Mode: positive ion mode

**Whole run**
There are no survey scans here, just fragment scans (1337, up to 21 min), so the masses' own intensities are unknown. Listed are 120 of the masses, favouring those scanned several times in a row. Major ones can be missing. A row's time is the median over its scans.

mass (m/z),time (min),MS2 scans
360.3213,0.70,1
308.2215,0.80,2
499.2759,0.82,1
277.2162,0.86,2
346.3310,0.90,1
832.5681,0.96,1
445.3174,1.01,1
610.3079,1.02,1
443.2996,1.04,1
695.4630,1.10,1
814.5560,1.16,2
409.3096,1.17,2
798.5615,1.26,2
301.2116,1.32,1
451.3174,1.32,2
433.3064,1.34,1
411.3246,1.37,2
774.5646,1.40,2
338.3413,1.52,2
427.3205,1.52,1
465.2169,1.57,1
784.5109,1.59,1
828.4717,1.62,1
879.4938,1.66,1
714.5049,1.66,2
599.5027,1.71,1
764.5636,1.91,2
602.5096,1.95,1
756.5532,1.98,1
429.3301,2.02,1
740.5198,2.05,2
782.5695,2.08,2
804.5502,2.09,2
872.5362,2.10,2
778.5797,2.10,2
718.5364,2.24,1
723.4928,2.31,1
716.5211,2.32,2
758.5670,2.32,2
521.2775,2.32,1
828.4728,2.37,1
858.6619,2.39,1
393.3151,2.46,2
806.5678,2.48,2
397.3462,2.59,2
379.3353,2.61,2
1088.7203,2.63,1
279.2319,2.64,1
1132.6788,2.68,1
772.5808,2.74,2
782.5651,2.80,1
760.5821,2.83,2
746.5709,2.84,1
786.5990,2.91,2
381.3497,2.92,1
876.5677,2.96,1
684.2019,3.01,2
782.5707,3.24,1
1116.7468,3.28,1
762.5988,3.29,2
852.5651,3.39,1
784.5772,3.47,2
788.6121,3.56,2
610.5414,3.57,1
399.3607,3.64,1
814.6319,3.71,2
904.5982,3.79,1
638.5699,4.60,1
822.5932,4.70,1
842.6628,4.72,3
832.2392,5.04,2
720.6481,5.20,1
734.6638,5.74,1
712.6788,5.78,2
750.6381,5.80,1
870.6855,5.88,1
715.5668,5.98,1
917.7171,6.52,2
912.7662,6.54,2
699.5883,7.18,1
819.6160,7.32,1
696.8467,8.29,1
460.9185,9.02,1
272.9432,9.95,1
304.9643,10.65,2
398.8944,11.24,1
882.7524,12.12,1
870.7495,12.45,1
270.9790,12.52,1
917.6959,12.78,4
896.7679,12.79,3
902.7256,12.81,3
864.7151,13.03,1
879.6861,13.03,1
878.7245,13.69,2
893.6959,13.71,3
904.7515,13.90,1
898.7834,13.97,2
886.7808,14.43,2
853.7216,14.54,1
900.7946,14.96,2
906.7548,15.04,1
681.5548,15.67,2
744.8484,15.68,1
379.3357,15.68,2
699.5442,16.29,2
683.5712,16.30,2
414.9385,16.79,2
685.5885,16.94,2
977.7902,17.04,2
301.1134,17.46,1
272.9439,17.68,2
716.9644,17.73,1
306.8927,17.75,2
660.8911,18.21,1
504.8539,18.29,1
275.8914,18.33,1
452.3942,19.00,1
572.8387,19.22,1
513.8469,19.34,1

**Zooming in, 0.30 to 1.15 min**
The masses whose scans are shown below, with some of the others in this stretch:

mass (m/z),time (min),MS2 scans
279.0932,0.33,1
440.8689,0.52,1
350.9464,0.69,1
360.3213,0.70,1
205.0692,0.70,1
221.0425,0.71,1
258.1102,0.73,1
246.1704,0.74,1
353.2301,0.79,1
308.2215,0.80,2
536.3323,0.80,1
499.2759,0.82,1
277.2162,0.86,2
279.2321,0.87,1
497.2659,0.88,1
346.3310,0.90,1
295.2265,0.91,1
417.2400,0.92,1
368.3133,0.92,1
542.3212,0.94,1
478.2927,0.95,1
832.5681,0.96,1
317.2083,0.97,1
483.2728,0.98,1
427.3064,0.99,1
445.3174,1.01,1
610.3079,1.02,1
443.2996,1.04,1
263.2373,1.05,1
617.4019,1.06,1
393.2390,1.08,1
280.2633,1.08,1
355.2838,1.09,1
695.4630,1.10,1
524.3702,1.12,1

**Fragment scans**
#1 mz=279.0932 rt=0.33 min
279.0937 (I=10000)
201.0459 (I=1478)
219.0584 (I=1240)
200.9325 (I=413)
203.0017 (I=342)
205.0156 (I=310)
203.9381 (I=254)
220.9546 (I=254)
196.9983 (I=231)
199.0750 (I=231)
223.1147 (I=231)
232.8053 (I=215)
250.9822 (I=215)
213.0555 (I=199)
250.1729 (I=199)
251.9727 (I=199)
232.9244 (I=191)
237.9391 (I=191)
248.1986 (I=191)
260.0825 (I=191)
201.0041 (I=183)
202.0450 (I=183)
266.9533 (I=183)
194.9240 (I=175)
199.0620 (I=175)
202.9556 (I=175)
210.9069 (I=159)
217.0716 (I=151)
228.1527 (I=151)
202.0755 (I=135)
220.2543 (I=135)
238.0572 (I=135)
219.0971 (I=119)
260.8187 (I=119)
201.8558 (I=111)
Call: Neutral losses: C6H6 to 201.0459. Formula candidates: C12H15N4O2S+ 0.15. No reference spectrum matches.

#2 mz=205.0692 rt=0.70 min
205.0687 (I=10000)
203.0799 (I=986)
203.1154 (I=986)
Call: The ion is C6H14NaO6+. Another ion of the same compound would help confirm this.

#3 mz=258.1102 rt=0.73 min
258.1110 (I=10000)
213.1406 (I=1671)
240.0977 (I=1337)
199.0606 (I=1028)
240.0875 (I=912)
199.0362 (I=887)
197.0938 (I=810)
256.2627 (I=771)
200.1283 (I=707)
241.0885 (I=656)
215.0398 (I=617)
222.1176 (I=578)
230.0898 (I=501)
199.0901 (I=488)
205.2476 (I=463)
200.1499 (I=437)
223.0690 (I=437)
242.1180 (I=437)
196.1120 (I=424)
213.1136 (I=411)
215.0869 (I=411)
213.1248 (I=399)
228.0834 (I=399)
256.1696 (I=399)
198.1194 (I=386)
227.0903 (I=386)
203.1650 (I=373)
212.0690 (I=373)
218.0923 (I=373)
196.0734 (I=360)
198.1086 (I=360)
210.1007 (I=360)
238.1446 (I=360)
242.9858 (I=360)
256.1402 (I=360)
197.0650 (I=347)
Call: Ion formula probably C8H21NO6P+. A better scan would help confirm this.

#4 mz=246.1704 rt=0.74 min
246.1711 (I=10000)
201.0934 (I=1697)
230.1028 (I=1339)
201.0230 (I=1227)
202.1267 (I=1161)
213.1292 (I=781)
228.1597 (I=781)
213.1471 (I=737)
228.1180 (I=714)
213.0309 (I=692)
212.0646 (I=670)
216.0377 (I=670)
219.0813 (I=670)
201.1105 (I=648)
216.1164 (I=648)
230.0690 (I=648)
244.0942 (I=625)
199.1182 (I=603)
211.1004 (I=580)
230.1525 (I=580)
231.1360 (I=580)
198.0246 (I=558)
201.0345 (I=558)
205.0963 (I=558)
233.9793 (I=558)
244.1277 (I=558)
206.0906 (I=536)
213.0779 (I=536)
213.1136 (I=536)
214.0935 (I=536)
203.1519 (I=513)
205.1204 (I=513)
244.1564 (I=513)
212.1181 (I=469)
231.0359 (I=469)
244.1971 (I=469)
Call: Neutral losses: H2O to 228.1597, C2H7N to 201.1105. Formula: undetermined. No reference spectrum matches.

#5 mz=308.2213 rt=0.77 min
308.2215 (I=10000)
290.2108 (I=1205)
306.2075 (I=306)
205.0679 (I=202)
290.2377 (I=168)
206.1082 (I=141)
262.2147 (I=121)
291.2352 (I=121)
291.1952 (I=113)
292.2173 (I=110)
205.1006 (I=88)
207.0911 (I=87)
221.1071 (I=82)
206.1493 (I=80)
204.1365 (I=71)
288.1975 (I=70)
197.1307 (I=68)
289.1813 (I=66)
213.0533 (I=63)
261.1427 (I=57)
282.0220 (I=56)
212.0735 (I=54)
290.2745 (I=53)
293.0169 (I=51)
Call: Neutral losses: H2O to 290.2108, CH2O2 to 262.2147. Formula candidates: C18H30NO3+ 0.78. Top candidate: [M+H]+ of C18H29NO3. Under C18H30NO3+: fragments: 291.1952 C18H27O3+, 290.2108 C18H28NO2+, 262.2147 C17H28NO+, 204.1365 C13H18NO+, 197.1307 C15H17+. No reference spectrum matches.

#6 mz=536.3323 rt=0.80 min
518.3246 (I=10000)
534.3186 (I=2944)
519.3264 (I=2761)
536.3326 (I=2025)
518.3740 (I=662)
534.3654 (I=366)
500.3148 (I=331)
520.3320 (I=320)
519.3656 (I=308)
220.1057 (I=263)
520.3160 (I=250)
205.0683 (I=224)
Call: Formula: undetermined. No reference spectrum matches.

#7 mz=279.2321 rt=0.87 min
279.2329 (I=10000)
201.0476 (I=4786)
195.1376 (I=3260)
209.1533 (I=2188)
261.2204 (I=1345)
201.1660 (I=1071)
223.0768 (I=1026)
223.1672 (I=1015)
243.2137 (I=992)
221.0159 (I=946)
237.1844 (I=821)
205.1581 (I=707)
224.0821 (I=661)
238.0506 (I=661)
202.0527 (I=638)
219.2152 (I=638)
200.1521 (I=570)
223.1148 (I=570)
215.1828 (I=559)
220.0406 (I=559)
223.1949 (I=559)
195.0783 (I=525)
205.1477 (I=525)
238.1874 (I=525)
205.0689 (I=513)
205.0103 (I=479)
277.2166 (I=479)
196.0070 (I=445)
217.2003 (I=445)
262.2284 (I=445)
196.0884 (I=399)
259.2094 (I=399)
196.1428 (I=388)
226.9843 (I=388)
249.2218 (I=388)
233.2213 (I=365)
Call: Neutral losses: H2O to 261.2204, C3H6 to 237.1844, C4H8 to 223.1672. Formula: undetermined. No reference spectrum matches.

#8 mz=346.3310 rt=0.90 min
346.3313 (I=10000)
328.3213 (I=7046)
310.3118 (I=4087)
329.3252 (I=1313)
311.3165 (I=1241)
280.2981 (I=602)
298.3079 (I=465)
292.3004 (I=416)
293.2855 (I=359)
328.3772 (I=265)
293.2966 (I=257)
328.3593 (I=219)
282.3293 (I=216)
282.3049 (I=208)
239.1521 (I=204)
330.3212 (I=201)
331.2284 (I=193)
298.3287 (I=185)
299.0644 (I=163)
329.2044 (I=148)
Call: Likely formula C20H43NO3 ([M+H]+, ion C20H44NO3+).
Fragment ions:
346.3313 C20H44NO3+ (precursor)
328.3213 C20H42NO2+ (loss of H2O)
310.3118 C20H40NO+ (loss of 2 H2O)
298.3079 C19H40NO+ (loss of CH4O2)
293.2855 C20H37O+ (loss of 2 H2O + NH3)
292.3004 C20H38N+ (loss of 3 H2O)
280.2981 C19H38N+

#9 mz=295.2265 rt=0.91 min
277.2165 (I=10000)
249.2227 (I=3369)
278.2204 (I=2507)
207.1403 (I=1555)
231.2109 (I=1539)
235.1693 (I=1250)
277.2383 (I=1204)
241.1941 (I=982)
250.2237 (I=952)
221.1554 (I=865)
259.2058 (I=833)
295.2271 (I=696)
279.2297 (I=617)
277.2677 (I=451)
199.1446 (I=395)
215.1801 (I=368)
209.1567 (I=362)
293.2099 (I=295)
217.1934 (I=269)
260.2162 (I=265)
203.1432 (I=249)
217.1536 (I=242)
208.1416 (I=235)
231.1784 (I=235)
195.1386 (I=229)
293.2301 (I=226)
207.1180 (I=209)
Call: Formula candidates: C18H31O3+ 0.88. Top candidate: [M+H]+ of C18H30O3. Under C18H31O3+: assigned product ions: 277.2165 C18H29O2+, 259.2058 C18H27O+, 249.2227 C17H29O+, 241.1941 C18H25+, 235.1693 C15H23O2+, 231.2109 C17H27+, 221.1554 C14H21O2+, 207.1403 C13H19O2+. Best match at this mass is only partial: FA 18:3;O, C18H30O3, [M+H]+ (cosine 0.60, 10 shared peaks).

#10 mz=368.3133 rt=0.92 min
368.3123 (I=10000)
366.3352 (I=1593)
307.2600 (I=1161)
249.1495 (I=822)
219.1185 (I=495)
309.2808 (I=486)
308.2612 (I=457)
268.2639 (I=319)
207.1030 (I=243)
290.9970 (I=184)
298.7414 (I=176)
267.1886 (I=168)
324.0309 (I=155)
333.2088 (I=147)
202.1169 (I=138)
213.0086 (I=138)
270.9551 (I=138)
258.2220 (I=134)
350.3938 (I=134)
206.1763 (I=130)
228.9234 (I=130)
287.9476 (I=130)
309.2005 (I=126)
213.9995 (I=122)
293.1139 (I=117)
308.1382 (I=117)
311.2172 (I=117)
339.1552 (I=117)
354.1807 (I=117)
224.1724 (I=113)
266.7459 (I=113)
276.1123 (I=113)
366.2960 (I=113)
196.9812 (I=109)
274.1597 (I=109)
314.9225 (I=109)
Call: Comes out with scan 8, and together they fit one molecule, C20H43NO3, as [M+H]+ there and [M+Na]+ here. The ion is then C20H43NNaO3+.

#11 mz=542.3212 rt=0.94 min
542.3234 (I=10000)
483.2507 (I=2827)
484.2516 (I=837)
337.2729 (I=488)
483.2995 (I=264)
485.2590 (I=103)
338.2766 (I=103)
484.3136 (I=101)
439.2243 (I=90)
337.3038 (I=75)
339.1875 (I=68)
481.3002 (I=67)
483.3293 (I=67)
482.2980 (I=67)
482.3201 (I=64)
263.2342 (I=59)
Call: Likely formula C26H50NO7P ([M+Na]+, ion C26H50NNaO7P+). Class: Glycerophospholipids.
Fragment ions:
542.3234 C26H50NNaO7P+ (precursor)
483.2507 C23H41NaO7P+ (loss of C3H9N)

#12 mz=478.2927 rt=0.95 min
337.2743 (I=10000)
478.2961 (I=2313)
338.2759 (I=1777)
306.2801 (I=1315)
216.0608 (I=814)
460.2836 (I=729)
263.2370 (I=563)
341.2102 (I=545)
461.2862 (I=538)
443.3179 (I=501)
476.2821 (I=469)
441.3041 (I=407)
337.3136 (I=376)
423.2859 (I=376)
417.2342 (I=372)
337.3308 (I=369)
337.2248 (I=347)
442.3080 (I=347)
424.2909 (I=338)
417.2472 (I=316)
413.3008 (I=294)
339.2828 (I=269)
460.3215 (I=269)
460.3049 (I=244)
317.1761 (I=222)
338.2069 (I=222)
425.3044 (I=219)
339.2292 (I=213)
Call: Probably LPE 18:2, C23H44NO7P, as [M+H]+.
Fragment ions:
478.2961 C23H45NO7P+ (precursor)
460.2836 C23H43NO6P+ (loss of H2O)
337.2743 C21H37O3+
306.2801 C20H36NO+
263.2370 C18H31O+
216.0608 C5H15NO6P+

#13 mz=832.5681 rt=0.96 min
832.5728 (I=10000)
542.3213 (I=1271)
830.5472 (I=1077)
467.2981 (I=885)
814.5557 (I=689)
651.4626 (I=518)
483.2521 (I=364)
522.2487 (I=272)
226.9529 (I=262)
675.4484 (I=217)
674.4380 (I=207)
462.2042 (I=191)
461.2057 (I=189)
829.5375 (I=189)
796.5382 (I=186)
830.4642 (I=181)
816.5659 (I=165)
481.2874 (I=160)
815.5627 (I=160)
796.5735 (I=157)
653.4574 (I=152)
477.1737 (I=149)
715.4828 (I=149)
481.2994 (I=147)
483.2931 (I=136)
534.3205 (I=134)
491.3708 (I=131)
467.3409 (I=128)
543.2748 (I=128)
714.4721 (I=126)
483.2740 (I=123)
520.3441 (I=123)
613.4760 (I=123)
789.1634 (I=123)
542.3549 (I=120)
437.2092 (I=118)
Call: Neutral losses: H2O to 814.5557, 2 H2O to 796.5382. Formula: undetermined. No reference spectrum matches.

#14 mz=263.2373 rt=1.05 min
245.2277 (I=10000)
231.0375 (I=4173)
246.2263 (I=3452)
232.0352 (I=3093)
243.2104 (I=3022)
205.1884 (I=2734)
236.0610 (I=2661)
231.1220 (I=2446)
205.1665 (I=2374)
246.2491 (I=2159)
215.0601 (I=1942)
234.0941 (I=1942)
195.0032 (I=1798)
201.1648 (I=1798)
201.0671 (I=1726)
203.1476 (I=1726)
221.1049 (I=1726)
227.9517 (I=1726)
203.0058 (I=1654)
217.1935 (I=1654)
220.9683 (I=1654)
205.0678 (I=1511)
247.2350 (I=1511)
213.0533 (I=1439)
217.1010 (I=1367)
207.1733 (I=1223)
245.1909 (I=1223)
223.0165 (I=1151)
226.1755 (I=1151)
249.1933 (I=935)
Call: Neutral losses: C2H6O to 217.1935, C4H8 to 207.1733. Formula: undetermined. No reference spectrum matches.

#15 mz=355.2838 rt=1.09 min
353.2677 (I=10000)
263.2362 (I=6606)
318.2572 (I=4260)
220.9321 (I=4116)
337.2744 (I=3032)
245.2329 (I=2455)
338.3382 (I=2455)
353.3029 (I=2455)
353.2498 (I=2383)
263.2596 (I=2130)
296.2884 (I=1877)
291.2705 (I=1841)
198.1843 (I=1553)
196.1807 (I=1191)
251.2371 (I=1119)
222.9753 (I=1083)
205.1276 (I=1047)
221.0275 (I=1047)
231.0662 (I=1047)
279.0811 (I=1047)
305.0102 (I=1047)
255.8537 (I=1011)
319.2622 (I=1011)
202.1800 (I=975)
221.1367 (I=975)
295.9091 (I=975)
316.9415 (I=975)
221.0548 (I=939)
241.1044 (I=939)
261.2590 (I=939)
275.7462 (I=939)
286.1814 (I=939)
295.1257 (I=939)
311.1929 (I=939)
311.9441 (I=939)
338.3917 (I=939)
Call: Ion formula probably C21H39O4+. This spectrum alone may not be enough to confirm it.

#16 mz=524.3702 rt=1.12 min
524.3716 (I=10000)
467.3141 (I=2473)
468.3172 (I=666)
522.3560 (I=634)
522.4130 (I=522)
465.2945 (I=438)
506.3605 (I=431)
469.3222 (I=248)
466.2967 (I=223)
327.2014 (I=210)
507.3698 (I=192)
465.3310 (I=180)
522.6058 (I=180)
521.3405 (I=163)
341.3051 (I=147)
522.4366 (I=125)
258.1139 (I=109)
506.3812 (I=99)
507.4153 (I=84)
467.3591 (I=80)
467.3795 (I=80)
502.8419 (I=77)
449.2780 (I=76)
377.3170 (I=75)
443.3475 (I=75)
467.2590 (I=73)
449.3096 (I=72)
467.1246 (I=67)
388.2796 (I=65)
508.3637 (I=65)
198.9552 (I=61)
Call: Neutral losses: C3H9N to 465.2945. Formula candidates: C28H50N3O6+ 0.20. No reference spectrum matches.

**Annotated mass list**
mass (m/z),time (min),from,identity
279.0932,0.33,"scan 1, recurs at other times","unknown (perhaps background, or a peak's tail)"
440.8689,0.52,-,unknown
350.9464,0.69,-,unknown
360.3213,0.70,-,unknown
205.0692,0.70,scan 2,probably C6H14NaO6+
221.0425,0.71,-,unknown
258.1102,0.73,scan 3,tentatively C8H21NO6P+
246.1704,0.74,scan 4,unknown
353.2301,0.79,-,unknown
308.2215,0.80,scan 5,unknown
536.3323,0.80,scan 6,unknown
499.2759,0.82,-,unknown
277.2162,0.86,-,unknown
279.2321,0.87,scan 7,unknown
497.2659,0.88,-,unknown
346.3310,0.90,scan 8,probably C20H43NO3 [M+H]+
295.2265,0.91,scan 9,unknown
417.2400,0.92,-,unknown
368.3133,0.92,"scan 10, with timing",probably [M+Na]+ of the molecule that gives 346.3310 (C20H43NO3)
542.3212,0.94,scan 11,probably C26H50NO7P [M+Na]+
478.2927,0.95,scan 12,"likely LPE 18:2, C23H44NO7P [M+H]+"
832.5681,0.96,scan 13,unknown
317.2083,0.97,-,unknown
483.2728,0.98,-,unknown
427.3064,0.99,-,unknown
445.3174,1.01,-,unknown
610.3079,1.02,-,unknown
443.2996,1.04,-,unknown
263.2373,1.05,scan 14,unknown
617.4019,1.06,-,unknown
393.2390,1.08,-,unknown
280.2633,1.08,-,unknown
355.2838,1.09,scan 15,tentatively C21H39O4+
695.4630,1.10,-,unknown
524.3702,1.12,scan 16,unknown

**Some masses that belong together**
- At 0.90 min, 2 masses probably come from one molecule, C20H43NO3: 346.3310 [M+H]+ and 368.3133 [M+Na]+.